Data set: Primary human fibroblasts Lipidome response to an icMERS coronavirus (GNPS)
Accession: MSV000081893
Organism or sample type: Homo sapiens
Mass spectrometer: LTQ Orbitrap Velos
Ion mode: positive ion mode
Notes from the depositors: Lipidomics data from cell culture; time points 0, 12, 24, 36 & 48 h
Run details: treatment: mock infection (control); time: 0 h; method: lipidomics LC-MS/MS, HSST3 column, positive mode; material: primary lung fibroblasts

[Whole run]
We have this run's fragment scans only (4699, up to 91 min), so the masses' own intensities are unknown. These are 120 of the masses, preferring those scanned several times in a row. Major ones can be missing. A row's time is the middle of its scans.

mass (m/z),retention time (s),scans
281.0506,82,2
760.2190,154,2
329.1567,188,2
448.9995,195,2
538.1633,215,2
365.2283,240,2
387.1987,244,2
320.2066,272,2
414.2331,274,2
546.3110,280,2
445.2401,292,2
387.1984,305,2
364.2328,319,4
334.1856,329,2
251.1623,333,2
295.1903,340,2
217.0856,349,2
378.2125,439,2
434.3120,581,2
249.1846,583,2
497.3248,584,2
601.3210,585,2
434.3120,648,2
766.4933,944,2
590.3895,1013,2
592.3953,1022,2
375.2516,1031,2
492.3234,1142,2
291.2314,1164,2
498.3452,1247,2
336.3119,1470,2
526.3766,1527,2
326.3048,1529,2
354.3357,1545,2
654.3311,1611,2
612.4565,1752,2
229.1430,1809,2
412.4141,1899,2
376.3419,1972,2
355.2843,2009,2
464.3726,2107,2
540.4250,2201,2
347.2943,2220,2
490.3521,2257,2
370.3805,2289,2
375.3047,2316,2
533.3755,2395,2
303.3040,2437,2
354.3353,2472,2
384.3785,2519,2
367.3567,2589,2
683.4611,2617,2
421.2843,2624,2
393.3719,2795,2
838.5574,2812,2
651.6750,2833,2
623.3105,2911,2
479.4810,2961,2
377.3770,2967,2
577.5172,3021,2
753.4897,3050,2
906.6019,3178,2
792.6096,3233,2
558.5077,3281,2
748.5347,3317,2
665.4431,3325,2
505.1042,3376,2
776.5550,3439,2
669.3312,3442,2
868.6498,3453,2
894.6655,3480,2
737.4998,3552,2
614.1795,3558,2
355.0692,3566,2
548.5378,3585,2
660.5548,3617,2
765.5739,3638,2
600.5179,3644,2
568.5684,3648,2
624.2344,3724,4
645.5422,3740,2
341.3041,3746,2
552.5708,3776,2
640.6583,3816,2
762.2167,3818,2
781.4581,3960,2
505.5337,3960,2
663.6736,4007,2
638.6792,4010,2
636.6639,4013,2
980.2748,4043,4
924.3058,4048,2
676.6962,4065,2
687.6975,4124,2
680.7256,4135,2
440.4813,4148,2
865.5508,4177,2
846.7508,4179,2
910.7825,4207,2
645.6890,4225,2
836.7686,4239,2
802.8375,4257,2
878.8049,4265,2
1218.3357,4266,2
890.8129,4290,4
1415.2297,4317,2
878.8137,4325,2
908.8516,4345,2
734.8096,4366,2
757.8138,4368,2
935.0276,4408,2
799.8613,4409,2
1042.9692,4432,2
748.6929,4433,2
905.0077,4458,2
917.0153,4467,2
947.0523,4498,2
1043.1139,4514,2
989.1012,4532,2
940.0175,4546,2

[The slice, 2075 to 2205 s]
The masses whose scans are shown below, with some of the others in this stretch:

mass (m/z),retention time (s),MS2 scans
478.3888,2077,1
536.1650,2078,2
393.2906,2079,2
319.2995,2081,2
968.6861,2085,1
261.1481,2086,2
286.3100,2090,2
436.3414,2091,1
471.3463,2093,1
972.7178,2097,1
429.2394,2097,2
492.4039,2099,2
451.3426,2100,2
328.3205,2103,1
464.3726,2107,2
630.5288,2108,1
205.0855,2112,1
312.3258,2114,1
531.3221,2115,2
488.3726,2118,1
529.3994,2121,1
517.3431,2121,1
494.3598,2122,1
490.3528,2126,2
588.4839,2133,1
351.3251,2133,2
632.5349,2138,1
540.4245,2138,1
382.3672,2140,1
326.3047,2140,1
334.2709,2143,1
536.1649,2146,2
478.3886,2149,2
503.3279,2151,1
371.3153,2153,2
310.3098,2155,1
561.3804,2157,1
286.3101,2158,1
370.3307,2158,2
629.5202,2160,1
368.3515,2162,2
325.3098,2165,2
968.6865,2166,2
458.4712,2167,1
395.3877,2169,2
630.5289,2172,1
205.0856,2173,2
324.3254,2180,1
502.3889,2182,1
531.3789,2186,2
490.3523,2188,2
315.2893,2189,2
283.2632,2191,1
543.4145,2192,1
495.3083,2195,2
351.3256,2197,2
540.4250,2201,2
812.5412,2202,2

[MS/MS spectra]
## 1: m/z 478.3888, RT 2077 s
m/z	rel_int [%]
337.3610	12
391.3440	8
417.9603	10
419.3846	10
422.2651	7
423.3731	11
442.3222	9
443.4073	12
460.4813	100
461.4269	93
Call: Best ion formula, uncertain: C29H52NO4+. A better scan would help confirm this.

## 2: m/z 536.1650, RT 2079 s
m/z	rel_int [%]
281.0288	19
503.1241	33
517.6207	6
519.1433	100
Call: Likely siloxane background ion. A better scan would help confirm this. (p = 0.93)

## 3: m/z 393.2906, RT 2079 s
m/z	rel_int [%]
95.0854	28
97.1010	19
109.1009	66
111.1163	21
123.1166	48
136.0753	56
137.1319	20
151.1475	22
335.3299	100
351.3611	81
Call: By mass alone: 151.1475 C11H19+, 137.1319 C10H17+, 123.1166 C9H15+, 111.1163 C8H15+, 109.1009 C8H13+, 97.1010 C7H13+, 95.0854 C7H11+. No confident formula. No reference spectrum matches.

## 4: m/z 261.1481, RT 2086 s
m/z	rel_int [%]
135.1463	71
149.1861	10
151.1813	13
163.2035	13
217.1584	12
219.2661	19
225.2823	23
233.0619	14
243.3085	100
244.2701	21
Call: The ion is C16H21O3+. A better scan would help confirm this. Some main peaks are unassigned, so the spectrum may be mixed.

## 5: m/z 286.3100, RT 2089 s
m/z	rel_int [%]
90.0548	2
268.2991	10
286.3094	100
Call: Tentatively the lipid SPB 18:0;O (C18H39NO, [M+H]+). A better scan would help confirm this. (p = 0.50).
Peak formulas, by exact mass: 268.2991: C18H38N+ (loss of H2O); 286.3094: C18H40NO+ (precursor)

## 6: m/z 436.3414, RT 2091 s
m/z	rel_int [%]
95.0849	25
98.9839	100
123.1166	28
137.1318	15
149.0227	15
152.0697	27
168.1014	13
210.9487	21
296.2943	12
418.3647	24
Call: Best ion formula, uncertain: C26H46NO4+.

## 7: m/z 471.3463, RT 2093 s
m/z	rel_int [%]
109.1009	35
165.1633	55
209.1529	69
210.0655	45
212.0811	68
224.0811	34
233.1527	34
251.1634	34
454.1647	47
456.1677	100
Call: Likely formula C30H46O4 ([M+H]+, ion C30H47O4+). A better scan would help confirm this. (p = 0.73).
Peak formulas, by exact mass: 109.1009: C8H13+; 165.1633: C12H21+; 209.1529: C13H21O2+; 210.0655: C14H10O2+•; 212.0811: C14H12O2+•; 224.0811: C15H12O2+•; 233.1527: C15H21O2+; 251.1634: C15H23O3+

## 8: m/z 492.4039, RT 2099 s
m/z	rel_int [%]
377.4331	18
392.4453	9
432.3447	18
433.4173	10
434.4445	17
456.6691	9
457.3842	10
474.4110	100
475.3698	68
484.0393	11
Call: Best ion formula, uncertain: C30H54NO4+. A better scan would help confirm this.

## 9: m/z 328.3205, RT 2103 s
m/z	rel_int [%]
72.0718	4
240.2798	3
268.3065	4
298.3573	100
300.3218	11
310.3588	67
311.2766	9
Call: The ion is C20H42NO2+.

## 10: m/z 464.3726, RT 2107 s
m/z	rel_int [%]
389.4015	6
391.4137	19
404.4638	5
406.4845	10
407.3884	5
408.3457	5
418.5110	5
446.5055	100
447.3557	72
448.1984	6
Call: Best ion formula, uncertain: C28H50NO4+. A better scan would help confirm this. Some main peaks are unassigned, so the spectrum may be mixed.

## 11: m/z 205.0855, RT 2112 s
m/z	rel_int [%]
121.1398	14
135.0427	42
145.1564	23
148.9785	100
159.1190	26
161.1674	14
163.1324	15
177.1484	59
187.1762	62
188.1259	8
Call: Best ion formula, uncertain: C12H13O3+. A better scan would help confirm this. Some main peaks are unassigned, so the spectrum may be mixed.

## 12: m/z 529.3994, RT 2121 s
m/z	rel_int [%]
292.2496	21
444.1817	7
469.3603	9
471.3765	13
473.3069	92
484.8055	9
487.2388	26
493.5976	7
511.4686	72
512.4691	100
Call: The ion is C32H53N2O4+. This ion alone may not settle the call. Some main peaks are unassigned, so the spectrum may be mixed.

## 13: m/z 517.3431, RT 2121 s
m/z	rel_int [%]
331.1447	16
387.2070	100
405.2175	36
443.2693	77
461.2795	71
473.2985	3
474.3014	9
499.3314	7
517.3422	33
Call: Neutral losses: C4H8 to 461.2795. Tentative formulas, best first: C33H45N2O3+, score 0.31. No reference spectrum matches.

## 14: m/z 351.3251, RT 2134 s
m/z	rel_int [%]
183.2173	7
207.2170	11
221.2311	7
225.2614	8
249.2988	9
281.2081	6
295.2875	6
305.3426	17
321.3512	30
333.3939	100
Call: The ion is C23H43O2+. A better scan would help confirm this. Some main peaks are unassigned, so the spectrum may be mixed.

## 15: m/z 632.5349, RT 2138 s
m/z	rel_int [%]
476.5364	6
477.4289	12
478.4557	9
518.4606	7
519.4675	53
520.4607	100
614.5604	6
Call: Tentative formulas, best first: C38H70N3O4+, score 0.23. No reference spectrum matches.

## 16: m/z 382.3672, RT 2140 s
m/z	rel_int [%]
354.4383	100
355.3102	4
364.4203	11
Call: Best ion formula, uncertain: C24H48NO2+. A better scan would help confirm this. Some main peaks are unassigned, so the spectrum may be mixed.

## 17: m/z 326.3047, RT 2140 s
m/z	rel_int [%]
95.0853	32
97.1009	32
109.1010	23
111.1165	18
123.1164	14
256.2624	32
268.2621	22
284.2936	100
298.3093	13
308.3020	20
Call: Likely formula C20H39NO2 ([M+H]+, ion C20H40NO2+). (p = 0.79).
Peak formulas, by exact mass: 95.0853: C7H11+; 97.1009: C7H13+; 109.1010: C8H13+; 111.1165: C8H15+; 123.1164: C9H15+; 256.2624: C16H34NO+ (loss of C4H6O); 268.2621: C17H34NO+ (loss of C3H6O); 284.2936: C18H38NO+ (loss of C2H2O); 298.3093: C19H40NO+ (loss of CO)

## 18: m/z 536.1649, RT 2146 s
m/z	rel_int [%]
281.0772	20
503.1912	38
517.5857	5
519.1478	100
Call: Likely siloxane background ion. A better scan would help confirm this. (p = 0.93)

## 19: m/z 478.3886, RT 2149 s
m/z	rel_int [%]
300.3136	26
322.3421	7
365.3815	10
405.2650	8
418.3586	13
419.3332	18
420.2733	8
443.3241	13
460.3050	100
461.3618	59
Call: Best ion formula, uncertain: C29H52NO4+.

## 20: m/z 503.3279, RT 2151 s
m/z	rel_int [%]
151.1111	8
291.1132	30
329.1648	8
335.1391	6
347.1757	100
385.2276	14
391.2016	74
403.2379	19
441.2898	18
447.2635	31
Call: Likely formula C30H47O4P ([M+H]+, ion C30H48O4P+). (p = 0.95).
Structure candidates for C30H47O4P [M+H]+, most likely first: bis(2,4-ditert-butylphenyl) 2-hydroxyethyl phosphite, CC(C)(C)c1ccc(OP(OCCO)Oc2ccc(C(C)(C)C)cc2C(C)(C)C)c(C(C)(C)C)c1: 0.24; not listed: 0.76
Peak formulas, by exact mass: 151.1111: C10H15O+; 291.1132: C16H20O3P+; 335.1391: C18H24O4P+; 347.1757: C20H28O3P+; 391.2016: C22H32O4P+; 403.2379: C24H36O3P+; 447.2635: C26H40O4P+ (loss of C4H8)

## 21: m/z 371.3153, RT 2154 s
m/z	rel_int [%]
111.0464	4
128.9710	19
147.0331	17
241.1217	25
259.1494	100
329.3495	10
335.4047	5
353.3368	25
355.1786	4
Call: Best ion formula, uncertain: C22H43O4+. A better scan would help confirm this. Some main peaks are unassigned, so the spectrum may be mixed.

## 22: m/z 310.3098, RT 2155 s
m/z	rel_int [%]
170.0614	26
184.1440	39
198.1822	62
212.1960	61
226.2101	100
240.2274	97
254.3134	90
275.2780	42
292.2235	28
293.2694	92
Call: Best ion formula, uncertain: C20H40NO+. Some main peaks are unassigned, so the spectrum may be mixed.

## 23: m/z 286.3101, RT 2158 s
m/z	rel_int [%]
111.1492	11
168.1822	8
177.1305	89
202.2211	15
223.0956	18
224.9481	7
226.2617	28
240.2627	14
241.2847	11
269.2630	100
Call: Best ion formula, uncertain: C18H40NO+.

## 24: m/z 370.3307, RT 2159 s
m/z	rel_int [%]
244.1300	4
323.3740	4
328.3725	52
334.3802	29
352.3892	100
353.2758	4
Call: Best ion formula, uncertain: C22H44NO3+. A better scan would help confirm this. Some main peaks are unassigned, so the spectrum may be mixed.

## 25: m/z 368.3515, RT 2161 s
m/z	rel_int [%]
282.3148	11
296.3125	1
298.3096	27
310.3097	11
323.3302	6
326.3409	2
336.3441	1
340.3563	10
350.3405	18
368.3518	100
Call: Best ion formula, uncertain: C23H46NO2+. A better scan would help confirm this. (p = 0.83).
Peak formulas, by exact mass: 282.3148: C19H40N+ (loss of C4H6O2); 298.3096: C19H40NO+ (loss of C4H6O); 310.3097: C20H40NO+ (loss of C3H6O); 323.3302: C22H43O+ (loss of CH3NO); 326.3409: C21H44NO+ (loss of C2H2O); 340.3563: C22H46NO+ (loss of CO); 350.3405: C23H44NO+ (loss of H2O); 368.3518: C23H46NO2+ (precursor)

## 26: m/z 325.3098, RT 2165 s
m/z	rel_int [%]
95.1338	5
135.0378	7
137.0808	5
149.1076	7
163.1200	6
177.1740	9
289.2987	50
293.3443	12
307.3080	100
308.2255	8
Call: The ion is C21H41O2+. A better scan would help confirm this. Some main peaks are unassigned, so the spectrum may be mixed.

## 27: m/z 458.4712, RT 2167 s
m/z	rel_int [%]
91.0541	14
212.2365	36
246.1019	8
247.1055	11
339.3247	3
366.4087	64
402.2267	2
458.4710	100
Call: Likely benzyl-didodecyl-methylazanium, CCCCCCCCCCCC[N+](C)(CCCCCCCCCCCC)Cc1ccccc1 or a close isomer (C32H60N, [M]+). (p = 0.74).
Peak formulas, by exact mass: 91.0541: C7H7+; 212.2365: C14H30N+; 366.4087: C25H52N+ (loss of C7H8); 458.4710: C32H60N+ (precursor)

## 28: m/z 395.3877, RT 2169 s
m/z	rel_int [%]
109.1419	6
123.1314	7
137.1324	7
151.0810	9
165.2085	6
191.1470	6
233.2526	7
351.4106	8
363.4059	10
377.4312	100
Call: The ion is C26H51O2+. A better scan would help confirm this. Some main peaks are unassigned, so the spectrum may be mixed.

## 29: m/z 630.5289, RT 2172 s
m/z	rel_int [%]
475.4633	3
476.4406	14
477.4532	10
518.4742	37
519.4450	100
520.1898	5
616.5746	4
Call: Likely inorganic or metal-containing ion. A better scan would help confirm this. (p = 0.78)

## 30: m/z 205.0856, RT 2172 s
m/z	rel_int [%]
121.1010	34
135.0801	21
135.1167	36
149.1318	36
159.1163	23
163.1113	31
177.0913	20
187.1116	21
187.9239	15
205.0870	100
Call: The ion is C12H13O3+. A better scan would help confirm this.

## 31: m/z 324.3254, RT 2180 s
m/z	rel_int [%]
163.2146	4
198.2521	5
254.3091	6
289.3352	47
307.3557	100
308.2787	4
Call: Best ion formula, uncertain: C21H42NO+. A better scan would help confirm this. Some main peaks are unassigned, so the spectrum may be mixed.

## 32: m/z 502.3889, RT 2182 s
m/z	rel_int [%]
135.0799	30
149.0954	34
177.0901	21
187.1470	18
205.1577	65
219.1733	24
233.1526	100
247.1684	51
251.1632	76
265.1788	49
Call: Tentative formulas, best first: C31H52NO4+, score 0.79; C28H56NO4S+, score 0.13. Assuming C31H52NO4+: assigned ions: 265.1788 C16H25O3+, 251.1632 C15H23O3+, 247.1684 C16H23O2+, 233.1526 C15H21O2+, 219.1733 C15H23O+, 205.1577 C14H21O+, 187.1470 C14H19+, 177.0901 C11H13O2+, 149.0954 C10H13O+, 135.0799 C9H11O+. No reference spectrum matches.

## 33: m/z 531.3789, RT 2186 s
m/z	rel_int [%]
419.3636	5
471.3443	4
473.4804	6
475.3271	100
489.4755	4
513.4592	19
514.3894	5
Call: Tentative formulas, best first: C31H51N2O5+, score 0.10. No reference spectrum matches.

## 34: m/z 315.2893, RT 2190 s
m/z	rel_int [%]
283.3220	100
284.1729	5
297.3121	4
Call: The ion is C19H39O3+. A better scan would help confirm this. Some main peaks are unassigned, so the spectrum may be mixed.

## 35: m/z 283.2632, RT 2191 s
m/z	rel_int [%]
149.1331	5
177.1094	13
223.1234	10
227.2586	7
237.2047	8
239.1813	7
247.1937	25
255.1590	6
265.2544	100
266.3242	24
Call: The ion is C18H35O2+. Possibly formed in the source.

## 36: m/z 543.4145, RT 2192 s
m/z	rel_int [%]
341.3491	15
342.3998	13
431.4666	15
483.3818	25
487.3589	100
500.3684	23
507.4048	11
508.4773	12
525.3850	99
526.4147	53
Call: Best ion formula, uncertain: C33H55N2O4+. A better scan would help confirm this.

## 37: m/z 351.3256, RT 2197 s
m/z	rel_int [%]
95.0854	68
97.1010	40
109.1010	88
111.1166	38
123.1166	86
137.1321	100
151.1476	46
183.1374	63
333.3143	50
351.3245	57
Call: The ion is C23H43O2+. (p = 0.98).
Peak formulas, by exact mass: 95.0854: C7H11+; 97.1010: C7H13+; 109.1010: C8H13+; 111.1166: C8H15+; 123.1166: C9H15+; 137.1321: C10H17+; 151.1476: C11H19+; 183.1374: C11H19O2+; 333.3143: C23H41O+ (loss of H2O); 351.3245: C23H43O2+ (precursor)

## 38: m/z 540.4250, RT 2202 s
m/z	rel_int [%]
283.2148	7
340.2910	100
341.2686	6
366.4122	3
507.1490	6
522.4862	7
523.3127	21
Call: The ion is C31H58NO6+. A better scan would help confirm this. Some main peaks are unassigned, so the spectrum may be mixed.

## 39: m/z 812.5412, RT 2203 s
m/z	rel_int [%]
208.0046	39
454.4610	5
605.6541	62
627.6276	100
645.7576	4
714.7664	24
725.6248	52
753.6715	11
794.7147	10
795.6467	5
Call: Best ion formula, uncertain: C44H79NO10P+. Some main peaks are unassigned, so the spectrum may be mixed.

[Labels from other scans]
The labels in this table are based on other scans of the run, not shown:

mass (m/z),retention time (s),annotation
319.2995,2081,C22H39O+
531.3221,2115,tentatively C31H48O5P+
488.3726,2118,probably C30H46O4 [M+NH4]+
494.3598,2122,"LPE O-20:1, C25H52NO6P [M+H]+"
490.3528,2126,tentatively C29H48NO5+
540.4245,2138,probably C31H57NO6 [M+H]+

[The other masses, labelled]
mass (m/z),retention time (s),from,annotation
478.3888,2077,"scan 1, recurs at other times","tentatively C29H52NO4+ (perhaps background, or a peak's tail)"
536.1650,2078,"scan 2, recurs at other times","probably a siloxane background ion (perhaps background, or a peak's tail)"
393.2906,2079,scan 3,unlabelled
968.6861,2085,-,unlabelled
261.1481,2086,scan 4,probably C16H21O3+ (the spectrum may be mixed)
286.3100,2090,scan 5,"tentatively SPB 18:0;O, C18H39NO [M+H]+"
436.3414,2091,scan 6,tentatively C26H46NO4+
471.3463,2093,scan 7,probably C30H46O4 [M+H]+
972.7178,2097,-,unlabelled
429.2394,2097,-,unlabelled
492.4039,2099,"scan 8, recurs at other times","tentatively C30H54NO4+ (perhaps background, or a peak's tail)"
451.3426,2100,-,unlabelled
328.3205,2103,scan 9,probably C20H42NO2+
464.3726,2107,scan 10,tentatively C28H50NO4+ (the spectrum may be mixed)
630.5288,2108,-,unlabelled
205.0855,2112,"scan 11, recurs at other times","tentatively C12H13O3+ (the spectrum may be mixed) (perhaps background, or a peak's tail)"
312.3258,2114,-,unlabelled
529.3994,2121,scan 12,probably C32H53N2O4+ (the spectrum may be mixed)
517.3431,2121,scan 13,unlabelled
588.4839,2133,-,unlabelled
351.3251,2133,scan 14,probably C23H43O2+ (the spectrum may be mixed)
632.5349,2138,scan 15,unlabelled
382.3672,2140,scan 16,tentatively C24H48NO2+ (the spectrum may be mixed)
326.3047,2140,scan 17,probably C20H39NO2 [M+H]+
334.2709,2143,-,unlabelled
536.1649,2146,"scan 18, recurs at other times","probably a siloxane background ion (perhaps background, or a peak's tail)"
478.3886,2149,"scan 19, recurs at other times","tentatively C29H52NO4+ (perhaps background, or a peak's tail)"
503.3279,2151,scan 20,probably C30H47O4P [M+H]+
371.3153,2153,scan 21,tentatively C22H43O4+ (the spectrum may be mixed)
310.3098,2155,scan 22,tentatively C20H40NO+ (the spectrum may be mixed)
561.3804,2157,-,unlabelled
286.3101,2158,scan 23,tentatively C18H40NO+
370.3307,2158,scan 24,tentatively C22H44NO3+ (the spectrum may be mixed)
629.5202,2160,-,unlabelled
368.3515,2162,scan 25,tentatively C23H46NO2+
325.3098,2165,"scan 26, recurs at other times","probably C21H41O2+ (the spectrum may be mixed) (perhaps background, or a peak's tail)"
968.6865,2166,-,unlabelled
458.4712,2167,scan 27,"likely benzyl-didodecyl-methylazanium or an isomer, C32H60N [M]+, usually a lab contaminant"
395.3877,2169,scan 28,probably C26H51O2+ (the spectrum may be mixed)
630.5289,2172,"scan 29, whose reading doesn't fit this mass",unlabelled
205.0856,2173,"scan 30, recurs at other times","probably C12H13O3+ (perhaps background, or a peak's tail)"
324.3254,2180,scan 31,tentatively C21H42NO+ (the spectrum may be mixed)
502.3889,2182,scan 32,unlabelled
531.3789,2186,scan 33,unlabelled
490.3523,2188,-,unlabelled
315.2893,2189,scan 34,probably C19H39O3+ (the spectrum may be mixed)
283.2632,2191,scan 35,probably C18H35O2+
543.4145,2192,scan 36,tentatively C33H55N2O4+
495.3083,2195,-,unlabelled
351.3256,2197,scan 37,C23H43O2+
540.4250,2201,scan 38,probably C31H58NO6+ (the spectrum may be mixed)
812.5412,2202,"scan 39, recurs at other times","tentatively C44H79NO10P+ (the spectrum may be mixed) (perhaps background, or a peak's tail)"